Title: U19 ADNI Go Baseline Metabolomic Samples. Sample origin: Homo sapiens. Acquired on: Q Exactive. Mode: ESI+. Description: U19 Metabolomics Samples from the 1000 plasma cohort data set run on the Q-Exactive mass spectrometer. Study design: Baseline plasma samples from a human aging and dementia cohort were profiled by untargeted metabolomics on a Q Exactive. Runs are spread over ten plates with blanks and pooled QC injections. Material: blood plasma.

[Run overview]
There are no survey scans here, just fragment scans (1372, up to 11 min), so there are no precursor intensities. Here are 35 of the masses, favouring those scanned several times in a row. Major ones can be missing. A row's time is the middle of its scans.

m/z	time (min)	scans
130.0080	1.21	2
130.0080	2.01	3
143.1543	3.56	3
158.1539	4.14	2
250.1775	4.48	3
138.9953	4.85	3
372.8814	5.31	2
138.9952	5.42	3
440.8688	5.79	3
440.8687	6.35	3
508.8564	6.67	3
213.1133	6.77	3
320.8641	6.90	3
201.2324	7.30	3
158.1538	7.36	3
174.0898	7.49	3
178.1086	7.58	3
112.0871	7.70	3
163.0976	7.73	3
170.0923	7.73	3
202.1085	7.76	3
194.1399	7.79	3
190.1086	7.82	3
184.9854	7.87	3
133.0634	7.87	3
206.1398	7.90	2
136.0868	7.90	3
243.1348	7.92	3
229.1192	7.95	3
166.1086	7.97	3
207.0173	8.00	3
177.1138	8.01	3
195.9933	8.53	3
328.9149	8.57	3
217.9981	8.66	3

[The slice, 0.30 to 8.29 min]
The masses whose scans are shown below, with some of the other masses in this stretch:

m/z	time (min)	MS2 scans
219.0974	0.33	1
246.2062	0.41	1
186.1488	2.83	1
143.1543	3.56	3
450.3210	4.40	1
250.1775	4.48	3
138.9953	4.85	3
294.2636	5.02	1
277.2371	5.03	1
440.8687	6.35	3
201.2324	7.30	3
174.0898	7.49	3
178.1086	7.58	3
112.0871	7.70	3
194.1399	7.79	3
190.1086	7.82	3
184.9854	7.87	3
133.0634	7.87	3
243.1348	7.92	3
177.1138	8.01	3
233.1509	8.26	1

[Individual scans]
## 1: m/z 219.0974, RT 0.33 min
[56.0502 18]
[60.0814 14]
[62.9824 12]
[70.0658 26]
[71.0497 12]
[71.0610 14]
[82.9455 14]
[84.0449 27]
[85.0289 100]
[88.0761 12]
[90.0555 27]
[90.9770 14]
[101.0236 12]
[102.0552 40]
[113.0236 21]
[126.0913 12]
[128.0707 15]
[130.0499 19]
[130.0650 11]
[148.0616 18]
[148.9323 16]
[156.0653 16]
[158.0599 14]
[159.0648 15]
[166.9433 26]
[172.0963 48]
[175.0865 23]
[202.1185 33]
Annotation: C8H15N2O5+; most likely C8H14N2O5 as [M+H]+. No structure assigned.
Peaks:
- 159.0648 C7H11O4+
- 156.0653 C7H10NO3+
- 130.0499 C5H8NO3+
- 128.0707 C6H10NO2+
- 126.0913 C7H12NO+
- 113.0236 C5H5O3+
- 102.0552 C4H8NO2+
- 101.0236 C4H5O3+
- 90.0555 C3H8NO2+
- 88.0761 C4H10NO+
- 85.0289 C4H5O2+
- 84.0449 C4H6NO+
- 71.0610 C3H7N2+
- 71.0497 C4H7O+
- 70.0658 C4H8N+
- 60.0814 C3H10N+
- 56.0502 C3H6N+

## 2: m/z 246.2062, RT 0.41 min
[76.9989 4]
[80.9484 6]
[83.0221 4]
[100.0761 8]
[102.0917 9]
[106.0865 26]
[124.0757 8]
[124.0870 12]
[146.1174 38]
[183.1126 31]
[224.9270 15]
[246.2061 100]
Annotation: The ion is C13H28NO3+.
Peaks:
- 246.2061 C13H28NO3+ (precursor)
- 146.1174 C7H16NO2+
- 124.0757 C7H10NO+
- 106.0865 C4H12NO2+
- 102.0917 C5H12NO+
- 100.0761 C5H10NO+

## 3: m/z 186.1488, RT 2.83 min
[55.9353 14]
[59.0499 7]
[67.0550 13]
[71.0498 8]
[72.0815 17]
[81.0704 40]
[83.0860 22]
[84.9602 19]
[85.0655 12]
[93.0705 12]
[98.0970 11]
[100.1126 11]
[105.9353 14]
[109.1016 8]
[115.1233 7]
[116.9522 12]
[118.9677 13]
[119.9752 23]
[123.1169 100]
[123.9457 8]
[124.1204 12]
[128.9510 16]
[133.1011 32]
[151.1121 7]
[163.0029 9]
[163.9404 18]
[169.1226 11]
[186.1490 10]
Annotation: C10H20NO2+; most likely C10H16O2 as [M+NH4]+. No structure assigned.
Structure candidates for C10H16O2 [M+NH4]+, most likely first:
- 3,6-dimethyl-octahydro-1-benzofuran-2-one, CC1CCC2C(C1)OC(=O)C2C (0.11)
- CC1COC(=O)C2C(C)CCC12 (0.07)
- Iridodial, CC(C=O)C1CCC(C)C1C=O (0.06)
- not listed (0.76)
Peaks:
- 186.1490 C10H20NO2+ (precursor)
- 169.1226 C10H17O2+
- 151.1121 C10H15O+
- 133.1011 C10H13+
- 123.1169 C9H15+
- 109.1016 C8H13+
- 93.0705 C7H9+
- 85.0655 C5H9O+
- 83.0860 C6H11+
- 81.0704 C6H9+
- 71.0498 C4H7O+
- 67.0550 C5H7+
- 59.0499 C3H7O+

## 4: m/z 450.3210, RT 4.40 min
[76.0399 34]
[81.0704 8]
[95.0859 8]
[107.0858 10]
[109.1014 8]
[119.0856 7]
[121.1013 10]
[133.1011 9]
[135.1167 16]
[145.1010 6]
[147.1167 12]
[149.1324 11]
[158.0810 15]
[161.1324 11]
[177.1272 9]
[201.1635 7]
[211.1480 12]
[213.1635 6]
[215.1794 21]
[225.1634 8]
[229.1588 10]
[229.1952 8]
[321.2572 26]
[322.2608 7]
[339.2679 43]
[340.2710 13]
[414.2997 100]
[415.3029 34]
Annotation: [M+H]+ of C26H43NO5: Glycoursodeoxycholic acid, CC(CCC(=O)NCC(=O)O)C1CCC2C3C(O)CC4CC(O)CCC4(C)C3CCC12C, or an isomer much like it. Likely class: Steroids and steroid derivatives.
Structure candidates for C26H43NO5 [M+H]+, most likely first:
- Glycoursodeoxycholic acid, CC(CCC(=O)NCC(=O)O)C1CCC2C3C(O)CC4CC(O)CCC4(C)C3CCC12C (0.36)
- glycodeoxycholic acid, CC(CCC(=O)NCC(=O)O)C1CCC2C3CCC4CC(O)CCC4(C)C3CC(O)C12C (0.10)
- Glycohyodeoxycholic acid, CC(CCC(=O)NCC(=O)O)C1CCC2C3CC(O)C4CC(O)CCC4(C)C3CCC12C (0.05)
- not listed (0.49)
Peaks:
- 414.2997 C26H40NO3+
- 339.2679 C24H35O+
- 321.2572 C24H33+
- 229.1952 C17H25+
- 229.1588 C16H21O+
- 225.1634 C17H21+
- 215.1794 C16H23+
- 213.1635 C16H21+
- 211.1480 C16H19+
- 201.1635 C15H21+
- 177.1272 C12H17O+
- 161.1324 C12H17+
- 158.0810 C7H12NO3+
- 149.1324 C11H17+
- 147.1167 C11H15+
- 145.1010 C11H13+
- 135.1167 C10H15+
- 133.1011 C10H13+
- 121.1013 C9H13+
- 119.0856 C9H11+
- 109.1014 C8H13+
- 107.0858 C8H11+
- 95.0859 C7H11+
- 81.0704 C6H9+
- 76.0399 C2H6NO2+

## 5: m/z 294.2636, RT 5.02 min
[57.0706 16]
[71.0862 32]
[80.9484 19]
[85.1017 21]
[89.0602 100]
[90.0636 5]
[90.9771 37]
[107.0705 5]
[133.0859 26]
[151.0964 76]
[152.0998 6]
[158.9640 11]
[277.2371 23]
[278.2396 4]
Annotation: C15H36NO4+; most likely C15H32O4 as [M+NH4]+. No structure assigned. Likely class: Organooxygen compounds.
Structure candidates for C15H32O4 [M+NH4]+, most likely first:
- 2-[2-(2-nonoxyethoxy)ethoxy]ethanol, CCCCCCCCCOCCOCCOCCO (0.49)
- 2-[2-[2-(7-methyloctoxy)ethoxy]ethoxy]ethanol, CC(C)CCCCCCOCCOCCOCCO (0.04)
- 2-[2-[2-(6-methyloctoxy)ethoxy]ethoxy]ethanol, CCC(C)CCCCCOCCOCCOCCO (0.04)
- not listed (0.43)
Peaks:
- 277.2371 C15H33O4+
- 151.0964 C6H15O4+
- 107.0705 C4H11O3+
- 85.1017 C6H13+
- 71.0862 C5H11+
- 57.0706 C4H9+

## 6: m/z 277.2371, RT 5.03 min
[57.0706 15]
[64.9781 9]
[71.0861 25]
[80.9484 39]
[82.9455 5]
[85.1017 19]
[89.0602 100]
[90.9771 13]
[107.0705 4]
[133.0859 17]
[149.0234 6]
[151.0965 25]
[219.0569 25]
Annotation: Elutes with scan 5, and together they fit one molecule, C15H32O4, as [M+NH4]+ there and [M+H]+ here. Tentatively 2-[2-(2-nonoxyethoxy)ethoxy]ethanol, CCCCCCCCCOCCOCCOCCO (C15H32O4, [M+H]+). Likely class: Organooxygen compounds.
Structure candidates for C15H32O4 [M+H]+, most likely first:
- 2-[2-(2-nonoxyethoxy)ethoxy]ethanol, CCCCCCCCCOCCOCCOCCO (0.69)
- not listed (0.31)
Peaks:
- 151.0965 C6H15O4+
- 107.0705 C4H11O3+
- 85.1017 C6H13+
- 71.0861 C5H11+
- 57.0706 C4H9+

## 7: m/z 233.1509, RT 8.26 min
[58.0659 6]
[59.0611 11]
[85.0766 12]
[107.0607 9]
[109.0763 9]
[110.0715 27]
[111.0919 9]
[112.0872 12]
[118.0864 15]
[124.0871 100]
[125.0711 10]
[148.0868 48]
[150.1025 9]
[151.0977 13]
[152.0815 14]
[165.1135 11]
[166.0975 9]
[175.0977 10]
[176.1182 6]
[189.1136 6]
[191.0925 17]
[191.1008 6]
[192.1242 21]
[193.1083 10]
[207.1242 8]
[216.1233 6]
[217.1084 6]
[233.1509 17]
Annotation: The ion is C11H17N6+. This ion alone may not settle the call.
Peaks:
- 233.1509 C11H17N6+ (precursor)
- 192.1242 C9H14N5+
- 189.1136 C10H13N4+
- 176.1182 C10H14N3+
- 175.0977 C9H11N4+
- 165.1135 C8H13N4+
- 151.0977 C7H11N4+
- 150.1025 C8H12N3+
- 148.0868 C8H10N3+
- 124.0871 C6H10N3+
- 112.0872 C5H10N3+
- 111.0919 C6H11N2+
- 110.0715 C5H8N3+
- 109.0763 C6H9N2+
- 107.0607 C6H7N2+
- 85.0766 C4H9N2+
- 59.0611 C2H7N2+
- 58.0659 C3H8N+

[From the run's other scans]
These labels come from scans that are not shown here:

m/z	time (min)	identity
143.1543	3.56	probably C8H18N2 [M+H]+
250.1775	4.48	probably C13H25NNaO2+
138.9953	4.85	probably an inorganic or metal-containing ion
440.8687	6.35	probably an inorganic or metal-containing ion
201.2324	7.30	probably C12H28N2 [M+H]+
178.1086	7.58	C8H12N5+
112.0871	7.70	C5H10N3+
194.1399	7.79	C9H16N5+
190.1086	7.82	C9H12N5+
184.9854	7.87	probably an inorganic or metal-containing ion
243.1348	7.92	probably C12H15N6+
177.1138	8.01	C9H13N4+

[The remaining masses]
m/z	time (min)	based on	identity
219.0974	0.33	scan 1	probably C8H14N2O5 [M+H]+
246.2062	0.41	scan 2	C13H28NO3+
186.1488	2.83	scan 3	probably C10H16O2 [M+NH4]+
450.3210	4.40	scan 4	Glycoursodeoxycholic acid or an isomer, C26H43NO5 [M+H]+
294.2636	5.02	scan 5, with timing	probably [M+NH4]+ of the molecule that gives 277.2371 (tentatively 2-[2-(2-nonoxyethoxy)ethoxy]ethanol), usually a lab contaminant
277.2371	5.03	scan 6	tentatively 2-[2-(2-nonoxyethoxy)ethoxy]ethanol, C15H32O4 [M+H]+, usually a lab contaminant
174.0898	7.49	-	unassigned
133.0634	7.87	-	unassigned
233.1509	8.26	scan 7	probably C11H17N6+

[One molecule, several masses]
- At 5.03 min, 2 masses probably come from one molecule, tentatively 2-[2-(2-nonoxyethoxy)ethoxy]ethanol (C15H32O4), usually a lab contaminant: 277.2371 [M+H]+ and 294.2636 [M+NH4]+.